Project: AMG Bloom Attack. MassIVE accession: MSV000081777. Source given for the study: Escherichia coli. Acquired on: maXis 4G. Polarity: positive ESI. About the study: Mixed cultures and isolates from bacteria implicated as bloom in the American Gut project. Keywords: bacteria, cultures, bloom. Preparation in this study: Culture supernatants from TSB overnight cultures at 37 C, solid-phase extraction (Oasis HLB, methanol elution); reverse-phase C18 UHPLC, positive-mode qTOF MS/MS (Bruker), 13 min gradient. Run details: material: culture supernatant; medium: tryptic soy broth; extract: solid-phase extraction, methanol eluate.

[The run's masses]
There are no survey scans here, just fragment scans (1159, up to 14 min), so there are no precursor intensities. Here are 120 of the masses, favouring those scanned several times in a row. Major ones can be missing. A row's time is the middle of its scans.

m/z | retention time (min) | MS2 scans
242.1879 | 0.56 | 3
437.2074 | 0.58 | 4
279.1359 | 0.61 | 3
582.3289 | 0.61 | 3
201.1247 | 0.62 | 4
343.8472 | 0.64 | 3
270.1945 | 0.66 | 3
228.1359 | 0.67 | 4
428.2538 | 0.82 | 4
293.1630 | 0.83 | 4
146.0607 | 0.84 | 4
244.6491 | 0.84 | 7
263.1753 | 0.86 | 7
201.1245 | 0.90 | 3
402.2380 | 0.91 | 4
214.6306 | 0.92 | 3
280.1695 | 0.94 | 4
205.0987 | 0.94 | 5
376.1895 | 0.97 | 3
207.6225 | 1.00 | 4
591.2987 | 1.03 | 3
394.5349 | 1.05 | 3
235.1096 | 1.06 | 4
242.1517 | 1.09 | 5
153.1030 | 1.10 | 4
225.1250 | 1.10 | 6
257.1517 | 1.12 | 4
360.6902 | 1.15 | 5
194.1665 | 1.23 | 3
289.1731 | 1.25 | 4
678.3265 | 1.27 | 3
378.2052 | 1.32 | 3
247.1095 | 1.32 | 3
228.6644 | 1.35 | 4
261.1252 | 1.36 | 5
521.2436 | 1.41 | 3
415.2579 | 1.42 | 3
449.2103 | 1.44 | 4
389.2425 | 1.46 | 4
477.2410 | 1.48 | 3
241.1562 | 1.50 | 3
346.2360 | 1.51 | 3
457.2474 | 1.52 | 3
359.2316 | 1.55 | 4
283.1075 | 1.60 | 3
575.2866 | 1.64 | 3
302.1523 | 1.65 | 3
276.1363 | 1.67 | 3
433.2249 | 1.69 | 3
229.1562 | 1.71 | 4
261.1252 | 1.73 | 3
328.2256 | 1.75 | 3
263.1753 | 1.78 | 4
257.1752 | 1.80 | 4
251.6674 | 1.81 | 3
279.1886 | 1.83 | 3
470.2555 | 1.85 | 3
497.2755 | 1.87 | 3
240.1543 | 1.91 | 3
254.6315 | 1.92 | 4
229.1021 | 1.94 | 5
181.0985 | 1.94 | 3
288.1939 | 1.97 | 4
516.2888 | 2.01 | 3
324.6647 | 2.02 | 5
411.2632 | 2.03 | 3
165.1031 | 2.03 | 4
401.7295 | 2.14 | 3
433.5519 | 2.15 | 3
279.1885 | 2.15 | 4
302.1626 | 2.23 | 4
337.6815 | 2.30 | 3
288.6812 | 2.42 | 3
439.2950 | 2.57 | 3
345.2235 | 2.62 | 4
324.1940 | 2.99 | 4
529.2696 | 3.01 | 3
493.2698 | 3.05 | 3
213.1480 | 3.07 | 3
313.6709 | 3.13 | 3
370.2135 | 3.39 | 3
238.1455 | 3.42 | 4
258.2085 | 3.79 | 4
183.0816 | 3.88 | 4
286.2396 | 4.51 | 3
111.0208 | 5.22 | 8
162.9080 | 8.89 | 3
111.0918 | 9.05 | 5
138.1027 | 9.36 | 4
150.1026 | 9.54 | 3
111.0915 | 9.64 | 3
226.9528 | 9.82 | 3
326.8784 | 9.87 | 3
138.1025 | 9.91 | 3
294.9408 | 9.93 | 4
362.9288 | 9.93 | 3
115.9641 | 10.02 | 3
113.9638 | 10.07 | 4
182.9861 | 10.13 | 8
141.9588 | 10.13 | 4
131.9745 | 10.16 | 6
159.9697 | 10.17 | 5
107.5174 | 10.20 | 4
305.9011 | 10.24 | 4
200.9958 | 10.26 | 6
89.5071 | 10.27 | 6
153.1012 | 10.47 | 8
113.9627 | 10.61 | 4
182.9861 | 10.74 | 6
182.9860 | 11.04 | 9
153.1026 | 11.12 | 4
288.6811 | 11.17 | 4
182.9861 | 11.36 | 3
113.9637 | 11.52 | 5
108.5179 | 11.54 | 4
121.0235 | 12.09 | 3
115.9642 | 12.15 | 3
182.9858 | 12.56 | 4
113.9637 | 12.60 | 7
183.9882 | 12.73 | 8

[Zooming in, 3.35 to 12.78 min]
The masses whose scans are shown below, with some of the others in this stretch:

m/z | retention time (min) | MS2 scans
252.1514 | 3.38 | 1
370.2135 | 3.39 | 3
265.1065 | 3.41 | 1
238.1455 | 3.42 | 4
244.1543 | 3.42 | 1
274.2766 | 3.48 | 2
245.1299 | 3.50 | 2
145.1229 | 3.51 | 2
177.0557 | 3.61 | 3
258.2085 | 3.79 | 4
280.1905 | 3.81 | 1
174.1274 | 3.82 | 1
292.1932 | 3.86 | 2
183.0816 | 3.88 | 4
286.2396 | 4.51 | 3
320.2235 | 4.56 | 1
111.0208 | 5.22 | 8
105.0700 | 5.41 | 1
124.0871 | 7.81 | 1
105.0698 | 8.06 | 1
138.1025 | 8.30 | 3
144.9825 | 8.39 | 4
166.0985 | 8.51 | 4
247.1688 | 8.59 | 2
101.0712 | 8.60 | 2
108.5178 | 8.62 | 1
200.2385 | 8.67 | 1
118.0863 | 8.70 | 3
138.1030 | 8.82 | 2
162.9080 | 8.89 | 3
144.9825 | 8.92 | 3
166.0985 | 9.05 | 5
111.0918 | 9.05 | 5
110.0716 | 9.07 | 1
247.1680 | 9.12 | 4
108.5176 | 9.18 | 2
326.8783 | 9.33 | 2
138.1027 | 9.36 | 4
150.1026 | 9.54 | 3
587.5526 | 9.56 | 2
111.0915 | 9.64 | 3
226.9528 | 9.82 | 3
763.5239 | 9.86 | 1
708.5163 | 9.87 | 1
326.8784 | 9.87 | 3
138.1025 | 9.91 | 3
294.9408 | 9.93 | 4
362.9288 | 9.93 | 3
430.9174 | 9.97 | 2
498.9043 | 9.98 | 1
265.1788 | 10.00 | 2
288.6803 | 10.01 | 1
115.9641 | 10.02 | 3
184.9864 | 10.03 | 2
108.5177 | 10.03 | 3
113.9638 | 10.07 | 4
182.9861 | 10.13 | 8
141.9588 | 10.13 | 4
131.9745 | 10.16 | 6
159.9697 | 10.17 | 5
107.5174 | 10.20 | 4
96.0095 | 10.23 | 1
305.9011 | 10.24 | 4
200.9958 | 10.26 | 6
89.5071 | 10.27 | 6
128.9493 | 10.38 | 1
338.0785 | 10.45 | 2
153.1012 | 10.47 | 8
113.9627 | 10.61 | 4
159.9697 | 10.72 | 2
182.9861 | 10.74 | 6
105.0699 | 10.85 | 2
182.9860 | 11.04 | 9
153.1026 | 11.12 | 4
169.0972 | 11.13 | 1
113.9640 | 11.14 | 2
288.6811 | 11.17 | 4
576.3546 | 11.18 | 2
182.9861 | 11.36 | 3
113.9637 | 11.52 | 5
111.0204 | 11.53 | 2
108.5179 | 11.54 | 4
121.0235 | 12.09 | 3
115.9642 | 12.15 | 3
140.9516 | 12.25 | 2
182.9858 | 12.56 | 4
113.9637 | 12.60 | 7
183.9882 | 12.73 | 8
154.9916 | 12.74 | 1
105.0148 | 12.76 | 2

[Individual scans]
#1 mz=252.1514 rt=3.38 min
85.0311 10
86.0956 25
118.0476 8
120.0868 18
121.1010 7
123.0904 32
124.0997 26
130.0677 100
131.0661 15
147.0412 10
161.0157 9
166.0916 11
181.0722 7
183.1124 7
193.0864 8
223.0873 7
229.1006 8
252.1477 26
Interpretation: The ion is C16H18N3+. A better scan would help confirm this. Much of the strong signal is not assigned to this ion.

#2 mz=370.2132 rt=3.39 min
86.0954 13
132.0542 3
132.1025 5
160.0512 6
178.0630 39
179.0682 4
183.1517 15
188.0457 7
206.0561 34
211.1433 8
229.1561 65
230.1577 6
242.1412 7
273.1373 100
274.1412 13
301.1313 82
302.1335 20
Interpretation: Best ion formula, uncertain: C21H28N3O3+. Another ion of the same compound would help confirm this. Confidence 0.56.
Peaks:
- 273.1373 = C19H17N2+
- 211.1433 = C11H19N2O2+ (loss of C10H9NO)
- 206.0561 = C9H8N3O3+ (loss of C12H20)
- 188.0457 = C9H6N3O2+ (loss of C12H22O)
- 178.0630 = C13H8N+ (loss of C8H20N2O3)
- 132.1025 = C6H14NO2+
- 86.0954 = C5H12N+

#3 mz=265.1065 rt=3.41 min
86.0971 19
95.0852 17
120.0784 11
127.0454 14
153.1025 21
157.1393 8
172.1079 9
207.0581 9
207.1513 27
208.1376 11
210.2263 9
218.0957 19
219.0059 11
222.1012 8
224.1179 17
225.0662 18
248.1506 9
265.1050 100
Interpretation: Mass differences fit HNCO to 222.1012. By mass alone: 86.0971 C5H12N+.

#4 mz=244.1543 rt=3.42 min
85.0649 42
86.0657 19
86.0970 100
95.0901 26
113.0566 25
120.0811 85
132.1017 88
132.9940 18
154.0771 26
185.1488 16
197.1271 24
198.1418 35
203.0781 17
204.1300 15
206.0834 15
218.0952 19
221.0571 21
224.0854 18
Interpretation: Best ion formula, uncertain: C12H22NO4+.

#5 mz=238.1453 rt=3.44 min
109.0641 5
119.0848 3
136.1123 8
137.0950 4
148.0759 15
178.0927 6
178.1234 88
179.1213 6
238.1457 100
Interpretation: C13H20NO3+; most likely C13H19NO3 as [M+H]+. No structure assigned. Confidence 0.85.
Peaks:
- 238.1457 = precursor
- 178.1234 = C11H16NO+ (loss of C2H4O2)
- 148.0759 = C9H10NO+ (loss of C4H10O2)
- 137.0950 = C9H13O+ (loss of C4H7NO2)
- 136.1123 = C9H14N+ (loss of C4H6O3)
- 109.0641 = C7H9O+ (loss of C6H11NO2)

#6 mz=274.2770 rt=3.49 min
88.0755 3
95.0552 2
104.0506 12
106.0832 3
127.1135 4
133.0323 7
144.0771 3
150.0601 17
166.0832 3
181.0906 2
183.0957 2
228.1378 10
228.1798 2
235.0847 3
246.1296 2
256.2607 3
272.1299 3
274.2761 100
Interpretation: Best ion formula, uncertain: C16H36NO2+. A better scan would help confirm this.

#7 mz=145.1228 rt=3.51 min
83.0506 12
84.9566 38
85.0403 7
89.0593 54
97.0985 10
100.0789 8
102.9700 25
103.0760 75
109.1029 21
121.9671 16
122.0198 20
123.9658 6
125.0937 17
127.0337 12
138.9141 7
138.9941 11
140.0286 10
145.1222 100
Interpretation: The ion is C8H17O2+. A better scan would help confirm this.

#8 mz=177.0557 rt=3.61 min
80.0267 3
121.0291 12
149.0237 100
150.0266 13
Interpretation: [M+H-H2O]+ of C10H10O4; best candidate, uncertain: Monoethyl phthalate, CCOC(=O)c1ccccc1C(=O)O. Confidence 0.56. Class: Benzene and substituted derivatives. A better scan would help confirm this.
Candidates for C10H10O4 [M+H-H2O]+, with the chance of each:
- Monoethyl phthalate, CCOC(=O)c1ccccc1C(=O)O, p=0.56
- something else, p=0.44
Peaks:
- 149.0237 = C8H5O3+ (loss of C2H4)
- 121.0291 = C7H5O2+ (loss of C3H4O)

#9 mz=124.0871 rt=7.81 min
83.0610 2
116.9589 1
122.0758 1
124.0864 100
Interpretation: The ion is C6H10N3+. Confidence 0.98.
Peaks:
- 124.0864 = precursor
- 83.0610 = C4H7N2+ (loss of C2H3N)

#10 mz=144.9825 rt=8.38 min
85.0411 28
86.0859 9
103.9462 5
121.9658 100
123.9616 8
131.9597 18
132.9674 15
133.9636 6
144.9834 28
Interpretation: Reads as inorganic or metal-containing ion. Confidence 0.80.

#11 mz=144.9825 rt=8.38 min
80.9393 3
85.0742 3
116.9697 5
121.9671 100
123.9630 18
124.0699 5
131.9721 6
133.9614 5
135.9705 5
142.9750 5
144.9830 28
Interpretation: Reads as inorganic or metal-containing ion. Confidence 0.80.

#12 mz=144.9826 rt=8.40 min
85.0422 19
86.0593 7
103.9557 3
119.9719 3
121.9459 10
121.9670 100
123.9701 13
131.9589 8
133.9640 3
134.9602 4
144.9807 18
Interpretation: Reads as inorganic or metal-containing ion. Confidence 0.80.

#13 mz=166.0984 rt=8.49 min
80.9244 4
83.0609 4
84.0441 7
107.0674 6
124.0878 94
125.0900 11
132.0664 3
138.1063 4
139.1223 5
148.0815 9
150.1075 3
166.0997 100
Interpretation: Mass differences fit C2H2O to 124.0878. Formula candidates: C8H12N3O+ 0.14.

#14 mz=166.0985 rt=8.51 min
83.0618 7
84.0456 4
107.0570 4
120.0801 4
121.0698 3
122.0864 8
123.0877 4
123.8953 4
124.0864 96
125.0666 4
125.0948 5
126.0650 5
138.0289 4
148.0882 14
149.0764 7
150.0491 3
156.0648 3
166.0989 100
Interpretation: C8H12N3O+; most likely C8H11N3O as [M+H]+. No structure assigned. Confidence 0.80.
Candidates for C8H11N3O [M+H]+, with the chance of each:
- N-(2,4-diaminophenyl)acetamide, CC(=O)Nc1ccc(N)cc1N, p=0.06
- CC(=O)Nc1ccc(C)c(N)n1 (in silico), p=0.05
- CC(=O)Nc1nc(N)ccc1C (in silico), p=0.04
- CC(=O)Nc1cc(C)cc(N)n1 (in silico), p=0.04
- something else, p=0.81
Peaks:
- 166.0989 = precursor
- 148.0882 = C8H10N3+ (loss of H2O)
- 126.0650 = C5H8N3O+ (loss of C3H4)
- 124.0864 = C6H10N3+ (loss of C2H2O)
- 83.0618 = C4H7N2+ (loss of C4H5NO)

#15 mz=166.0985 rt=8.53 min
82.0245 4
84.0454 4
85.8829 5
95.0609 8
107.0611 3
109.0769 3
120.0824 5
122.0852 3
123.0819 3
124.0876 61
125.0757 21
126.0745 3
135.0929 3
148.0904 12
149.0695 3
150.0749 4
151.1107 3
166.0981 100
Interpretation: The ion is C8H12N3O+. A better scan would help confirm this. Confidence 0.96.
Peaks:
- 166.0981 = precursor
- 149.0695 = C8H9N2O+ (loss of NH3)
- 124.0876 = C6H10N3+ (loss of C2H2O)
- 109.0769 = C6H9N2+ (loss of C2H3NO)
- 107.0611 = C6H7N2+ (loss of C2H5NO)
- 95.0609 = C5H7N2+ (loss of C3H5NO)
- 84.0454 = C4H6NO+ (loss of C4H6N2)

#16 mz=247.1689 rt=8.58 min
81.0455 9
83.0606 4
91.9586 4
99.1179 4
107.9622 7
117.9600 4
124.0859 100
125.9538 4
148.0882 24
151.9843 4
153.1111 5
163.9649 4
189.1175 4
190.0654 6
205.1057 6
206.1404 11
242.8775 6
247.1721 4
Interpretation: The ion is C12H19N6+. A better scan would help confirm this. Confidence 0.92.
Peaks:
- 206.1404 = C10H16N5+ (loss of C2H3N)
- 148.0882 = C8H10N3+ (loss of C4H9N3)
- 124.0859 = C6H10N3+ (loss of C6H9N3)
- 83.0606 = C4H7N2+ (loss of C8H12N4)
- 81.0455 = C4H5N2+ (loss of C8H14N4)

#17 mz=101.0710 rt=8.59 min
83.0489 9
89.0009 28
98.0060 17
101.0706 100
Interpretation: Best ion formula, uncertain: C4H9N2O+. A better scan would help confirm this.

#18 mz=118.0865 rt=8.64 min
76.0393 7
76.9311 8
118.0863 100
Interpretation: Best ion formula, uncertain: C5H12NO2+. A better scan would help confirm this.

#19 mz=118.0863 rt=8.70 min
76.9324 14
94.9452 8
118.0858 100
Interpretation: Best ion formula, uncertain: C5H12NO2+.

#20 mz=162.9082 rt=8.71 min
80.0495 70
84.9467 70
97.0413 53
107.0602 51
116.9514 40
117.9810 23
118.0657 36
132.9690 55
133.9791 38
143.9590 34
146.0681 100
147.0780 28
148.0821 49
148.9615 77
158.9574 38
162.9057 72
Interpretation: Unknown.

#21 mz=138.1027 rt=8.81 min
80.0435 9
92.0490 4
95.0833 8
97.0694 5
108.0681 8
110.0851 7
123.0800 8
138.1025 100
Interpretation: C7H12N3+; most likely C7H11N3 as [M+H]+. No structure assigned. Confidence 0.79.
Candidates for C7H11N3 [M+H]+, with the chance of each:
- 2,4,6-triaminotoluene, Cc1c(N)cc(N)cc1N, p=0.26
- C=[N+]1[N-]C2(CC2)N=C1CC, p=0.12
- 2,4-dimethyl-1,7,8-triazabicyclo[4.2.0]octa-3,5-diene, CC1=CC(C)N2NNC2=C1, p=0.05
- something else, p=0.57
Peaks:
- 138.1025 = precursor
- 92.0490 = C6H6N+ (loss of CH6N2)

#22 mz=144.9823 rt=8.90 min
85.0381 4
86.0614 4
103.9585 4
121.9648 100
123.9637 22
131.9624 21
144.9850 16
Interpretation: Reads as inorganic or metal-containing ion. Confidence 0.80.

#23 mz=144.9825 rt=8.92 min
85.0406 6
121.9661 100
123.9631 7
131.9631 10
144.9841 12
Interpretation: Reads as inorganic or metal-containing ion. Confidence 0.80.

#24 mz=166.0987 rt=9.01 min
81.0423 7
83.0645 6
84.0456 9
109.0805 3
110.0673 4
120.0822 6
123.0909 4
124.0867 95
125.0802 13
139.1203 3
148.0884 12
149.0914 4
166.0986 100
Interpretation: C8H12N3O+; most likely C8H11N3O as [M+H]+. No structure assigned. A better scan would help confirm this. Confidence 0.89.
Candidates for C8H11N3O [M+H]+, with the chance of each:
- N-(2,5-dimethylpyrimidin-4-yl)acetamide, CC(=O)Nc1nc(C)ncc1C (in silico), p=0.06
- CC(=O)Nc1cnc(C)nc1C (in silico), p=0.05
- 1-(4,6-dimethyl-1,3,5-triazin-2-yl)propan-2-one, CC(=O)Cc1nc(C)nc(C)n1, p=0.03
- something else, p=0.86
Peaks:
- 166.0986 = precursor
- 124.0867 = C6H10N3+ (loss of C2H2O)
- 123.0909 = C7H11N2+ (loss of HNCO)
- 84.0456 = C4H6NO+ (loss of C4H6N2)

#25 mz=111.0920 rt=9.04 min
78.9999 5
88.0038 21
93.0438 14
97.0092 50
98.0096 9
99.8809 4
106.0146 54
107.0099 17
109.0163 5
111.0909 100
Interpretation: Best ion formula, uncertain: C6H11N2+. A better scan would help confirm this.

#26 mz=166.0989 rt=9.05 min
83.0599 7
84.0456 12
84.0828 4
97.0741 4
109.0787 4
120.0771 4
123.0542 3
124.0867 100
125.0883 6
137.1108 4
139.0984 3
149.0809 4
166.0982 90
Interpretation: C8H12N3O+; most likely C8H11N3O as [M+H]+. No structure assigned. A better scan would help confirm this. Confidence 0.76.
Candidates for C8H11N3O [M+H]+, with the chance of each:
- N-(2,5-dimethylpyrimidin-4-yl)acetamide, CC(=O)Nc1nc(C)ncc1C (in silico), p=0.07
- CC(=O)Nc1cnc(C)nc1C (in silico), p=0.03
- CC(=O)Nc1nc(C)cnc1C (in silico), p=0.03
- something else, p=0.87
Peaks:
- 166.0982 = precursor
- 124.0867 = C6H10N3+ (loss of C2H2O)
- 84.0456 = C4H6NO+ (loss of C4H6N2)
- 83.0599 = C4H7N2+ (loss of C4H5NO)

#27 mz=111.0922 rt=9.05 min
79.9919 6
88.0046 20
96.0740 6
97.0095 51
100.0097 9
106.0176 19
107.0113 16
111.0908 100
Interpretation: Best ion formula, uncertain: C6H11N2+. A better scan would help confirm this.

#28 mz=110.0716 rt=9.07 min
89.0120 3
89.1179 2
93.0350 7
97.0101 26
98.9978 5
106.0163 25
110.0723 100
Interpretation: Best ion formula, uncertain: C5H8N3+.

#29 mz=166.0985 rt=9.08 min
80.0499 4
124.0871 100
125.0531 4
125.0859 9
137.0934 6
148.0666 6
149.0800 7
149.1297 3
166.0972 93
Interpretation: C8H12N3O+; most likely C8H11N3O as [M+H]+. No structure assigned. Confidence 0.89. Class: Organonitrogen compounds. A better scan would help confirm this.
Candidates for C8H11N3O [M+H]+, with the chance of each:
- N-(2,5-dimethylpyrimidin-4-yl)acetamide, CC(=O)Nc1nc(C)ncc1C (in silico), p=0.06
- N-(2,6-dimethylpyrimidin-4-yl)acetamide, CC(=O)Nc1cc(C)nc(C)n1 (in silico), p=0.05
- N-(4,6-dimethylpyrimidin-2-yl)acetamide, CC(=O)Nc1nc(C)cc(C)n1, p=0.05
- something else, p=0.84
Peaks:
- 166.0972 = precursor
- 124.0871 = C6H10N3+ (loss of C2H2O)

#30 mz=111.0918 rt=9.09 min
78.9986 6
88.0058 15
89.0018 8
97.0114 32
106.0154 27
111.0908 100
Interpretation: Best ion formula, uncertain: C6H11N2+. A better scan would help confirm this.

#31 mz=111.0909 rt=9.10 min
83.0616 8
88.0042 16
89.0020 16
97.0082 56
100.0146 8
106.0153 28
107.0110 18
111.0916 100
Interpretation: Best ion formula, uncertain: C6H11N2+.

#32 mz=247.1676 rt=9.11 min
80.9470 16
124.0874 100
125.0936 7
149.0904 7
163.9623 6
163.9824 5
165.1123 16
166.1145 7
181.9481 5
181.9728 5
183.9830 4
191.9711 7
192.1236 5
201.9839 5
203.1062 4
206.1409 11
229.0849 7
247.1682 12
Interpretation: The ion is C12H19N6+. A better scan would help confirm this. Confidence 0.97.
Peaks:
- 247.1682 = precursor
- 206.1409 = C10H16N5+ (loss of C2H3N)
- 192.1236 = C9H14N5+ (loss of C3H5N)
- 165.1123 = C8H13N4+ (loss of C4H6N2)
- 124.0874 = C6H10N3+ (loss of C6H9N3)

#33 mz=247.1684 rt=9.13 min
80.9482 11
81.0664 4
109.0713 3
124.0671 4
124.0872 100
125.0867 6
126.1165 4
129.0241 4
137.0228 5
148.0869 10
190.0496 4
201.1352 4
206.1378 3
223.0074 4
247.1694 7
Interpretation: Best ion formula, uncertain: C12H19N6+. A better scan would help confirm this. Confidence 0.90.
Peaks:
- 148.0869 = C8H10N3+ (loss of C4H9N3)
- 124.0872 = C6H10N3+ (loss of C6H9N3)

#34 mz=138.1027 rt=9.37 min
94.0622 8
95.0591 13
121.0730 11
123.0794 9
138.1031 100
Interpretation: C7H12N3+; most likely C7H11N3 as [M+H]+. No structure assigned. Confidence 0.95.
Candidates for C7H11N3 [M+H]+, with the chance of each:
- 2,4,6-triaminotoluene, Cc1c(N)cc(N)cc1N, p=0.28
- 6-N,6-N-dimethylpyridine-2,6-diamine, CN(C)c1cccc(N)n1, p=0.08
- something else, p=0.64
Peaks:
- 138.1031 = precursor
- 95.0591 = C5H7N2+ (loss of C2H5N)

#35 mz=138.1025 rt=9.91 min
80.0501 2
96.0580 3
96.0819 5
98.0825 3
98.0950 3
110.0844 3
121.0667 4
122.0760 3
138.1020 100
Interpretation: C7H12N3+; most likely C7H11N3 as [M+H]+. No structure assigned. Confidence 0.98.
Candidates for C7H11N3 [M+H]+, with the chance of each:
- Isaxonine, CC(C)Nc1ncccn1, p=0.32
- something else, p=0.68
Peaks:
- 138.1020 = precursor
- 98.0950 = C6H12N+ (loss of CN2)
- 96.0819 = C6H10N+ (loss of CH2N2)
- 80.0501 = C5H6N+ (loss of C2H6N2)

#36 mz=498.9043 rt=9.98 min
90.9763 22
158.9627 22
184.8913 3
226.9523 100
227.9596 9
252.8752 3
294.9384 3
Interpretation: Reads as salt cluster ion. Confidence 0.80.

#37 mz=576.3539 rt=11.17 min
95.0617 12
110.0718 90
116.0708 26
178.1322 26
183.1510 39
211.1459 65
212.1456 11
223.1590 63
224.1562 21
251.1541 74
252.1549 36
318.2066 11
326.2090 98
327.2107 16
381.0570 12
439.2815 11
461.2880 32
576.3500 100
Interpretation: C28H46N7O6+; most likely C28H45N7O6 as [M+H]+. No structure assigned. Confidence 0.95. Class: Polypeptides.
Candidates for C28H45N7O6 [M+H]+, with the chance of each:
- CC(C)CC(NC(=O)C1CCCN1C(=O)C(CC(C)C)NC(=O)C(N)Cc1cnc[nH]1)C(=O)N1CCCC1C(=O)O, p=0.13
- CCC(C)C(NC(=O)C1CCCN1C(=O)C(NC(=O)C(N)Cc1cnc[nH]1)C(C)CC)C(=O)N1CCCC1C(=O)O (in silico), p=0.04
- CCC(C)C(NC(=O)C(N)Cc1cnc[nH]1)C(=O)N1CCCC1C(=O)NC(CC(C)C)C(=O)N1CCCC1C(=O)O (in silico), p=0.03
- something else, p=0.80
Peaks:
- 576.3500 = precursor
- 318.2066 = C19H28NO3+
- 251.1541 = C17H19N2+
- 211.1459 = C16H19+
- 178.1322 = C10H16N3+
- 116.0708 = C5H10NO2+
- 110.0718 = C5H8N3+
- 95.0617 = C5H7N2+

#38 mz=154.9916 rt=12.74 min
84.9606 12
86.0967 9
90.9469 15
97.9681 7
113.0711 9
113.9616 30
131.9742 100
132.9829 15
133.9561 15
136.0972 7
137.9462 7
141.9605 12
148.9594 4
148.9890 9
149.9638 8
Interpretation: Reads as inorganic or metal-containing ion. A better scan would help confirm this. Confidence 0.72.

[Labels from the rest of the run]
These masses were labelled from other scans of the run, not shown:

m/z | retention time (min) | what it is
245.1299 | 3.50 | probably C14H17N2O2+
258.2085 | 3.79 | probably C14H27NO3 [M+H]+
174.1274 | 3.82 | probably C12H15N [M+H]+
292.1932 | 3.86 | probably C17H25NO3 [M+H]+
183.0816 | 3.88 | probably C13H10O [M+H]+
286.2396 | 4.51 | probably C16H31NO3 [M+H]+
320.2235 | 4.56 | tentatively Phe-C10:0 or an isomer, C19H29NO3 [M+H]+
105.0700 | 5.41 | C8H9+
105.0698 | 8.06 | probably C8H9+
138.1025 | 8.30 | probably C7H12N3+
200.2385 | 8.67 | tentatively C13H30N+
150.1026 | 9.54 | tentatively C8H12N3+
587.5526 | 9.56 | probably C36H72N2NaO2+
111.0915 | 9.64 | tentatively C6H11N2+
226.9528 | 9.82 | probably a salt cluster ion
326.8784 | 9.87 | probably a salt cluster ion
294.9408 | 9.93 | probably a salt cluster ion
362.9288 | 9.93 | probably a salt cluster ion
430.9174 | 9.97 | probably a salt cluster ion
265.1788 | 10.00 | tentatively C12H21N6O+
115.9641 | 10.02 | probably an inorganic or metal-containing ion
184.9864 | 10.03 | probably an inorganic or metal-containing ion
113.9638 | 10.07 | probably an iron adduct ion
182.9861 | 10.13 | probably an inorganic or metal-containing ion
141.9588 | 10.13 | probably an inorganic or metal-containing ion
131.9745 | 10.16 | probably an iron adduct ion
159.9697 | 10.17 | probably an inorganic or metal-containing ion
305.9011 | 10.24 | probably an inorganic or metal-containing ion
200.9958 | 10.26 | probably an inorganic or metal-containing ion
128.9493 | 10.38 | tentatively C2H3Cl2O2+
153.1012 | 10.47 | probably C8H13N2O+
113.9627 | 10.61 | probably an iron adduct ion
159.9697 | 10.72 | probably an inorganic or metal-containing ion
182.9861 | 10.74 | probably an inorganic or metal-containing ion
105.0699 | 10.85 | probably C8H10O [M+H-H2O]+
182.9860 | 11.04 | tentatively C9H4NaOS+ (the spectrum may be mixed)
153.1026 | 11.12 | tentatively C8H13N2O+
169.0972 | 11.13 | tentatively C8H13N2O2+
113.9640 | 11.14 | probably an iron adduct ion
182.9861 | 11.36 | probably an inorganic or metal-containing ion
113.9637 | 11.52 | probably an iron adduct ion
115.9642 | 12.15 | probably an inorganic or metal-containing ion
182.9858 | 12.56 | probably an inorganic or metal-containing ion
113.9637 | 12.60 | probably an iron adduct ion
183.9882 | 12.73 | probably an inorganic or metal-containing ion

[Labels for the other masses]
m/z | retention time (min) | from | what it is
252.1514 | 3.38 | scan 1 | probably C16H18N3+ (the spectrum may be mixed)
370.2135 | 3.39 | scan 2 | tentatively C21H28N3O3+
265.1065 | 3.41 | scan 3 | no label
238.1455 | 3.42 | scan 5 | probably C13H19NO3 [M+H]+
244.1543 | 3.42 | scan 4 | tentatively C12H22NO4+
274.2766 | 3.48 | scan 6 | tentatively C16H36NO2+
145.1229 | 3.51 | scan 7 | probably C8H17O2+
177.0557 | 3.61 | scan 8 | tentatively Monoethyl phthalate, C10H10O4 [M+H-H2O]+, usually a lab contaminant
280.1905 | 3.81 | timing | probably [M+Na]+ of the molecule that gives 258.2085 (C14H27NO3)
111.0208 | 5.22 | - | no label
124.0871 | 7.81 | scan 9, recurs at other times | C6H10N3+ (perhaps background, or a peak's tail)
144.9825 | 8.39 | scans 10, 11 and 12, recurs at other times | probably an inorganic or metal-containing ion (perhaps background, or a peak's tail)
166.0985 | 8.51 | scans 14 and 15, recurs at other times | probably C8H11N3O [M+H]+ (perhaps background, or a peak's tail)
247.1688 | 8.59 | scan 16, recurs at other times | probably C12H19N6+ (perhaps background, or a peak's tail)
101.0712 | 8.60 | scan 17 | tentatively C4H9N2O+
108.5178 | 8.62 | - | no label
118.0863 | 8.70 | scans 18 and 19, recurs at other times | tentatively C5H12NO2+ (perhaps background, or a peak's tail)
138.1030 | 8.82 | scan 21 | probably C7H11N3 [M+H]+
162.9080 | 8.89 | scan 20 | no label
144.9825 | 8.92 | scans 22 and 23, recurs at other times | probably an inorganic or metal-containing ion (perhaps background, or a peak's tail)
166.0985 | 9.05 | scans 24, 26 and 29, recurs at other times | probably C8H11N3O [M+H]+ (perhaps background, or a peak's tail)
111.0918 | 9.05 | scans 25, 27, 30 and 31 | tentatively C6H11N2+
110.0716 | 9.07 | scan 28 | tentatively C5H8N3+
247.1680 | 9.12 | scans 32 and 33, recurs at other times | probably C12H19N6+ (perhaps background, or a peak's tail)
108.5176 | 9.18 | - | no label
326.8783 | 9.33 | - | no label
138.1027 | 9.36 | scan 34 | probably C7H11N3 [M+H]+
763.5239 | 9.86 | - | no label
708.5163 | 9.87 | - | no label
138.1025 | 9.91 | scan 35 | probably C7H11N3 [M+H]+
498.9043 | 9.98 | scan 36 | probably a salt cluster ion
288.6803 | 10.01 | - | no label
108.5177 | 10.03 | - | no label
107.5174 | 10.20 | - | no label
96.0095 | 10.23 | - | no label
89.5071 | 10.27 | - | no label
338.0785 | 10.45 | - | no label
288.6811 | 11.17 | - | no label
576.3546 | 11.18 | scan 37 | probably C28H45N7O6 [M+H]+
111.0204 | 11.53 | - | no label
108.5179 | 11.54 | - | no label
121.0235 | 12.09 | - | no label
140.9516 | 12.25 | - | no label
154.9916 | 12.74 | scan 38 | probably an inorganic or metal-containing ion
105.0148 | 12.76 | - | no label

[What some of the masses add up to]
- At 3.79 min, 2 masses probably come from one molecule, C14H27NO3: 258.2085 [M+H]+ and 280.1905 [M+Na]+.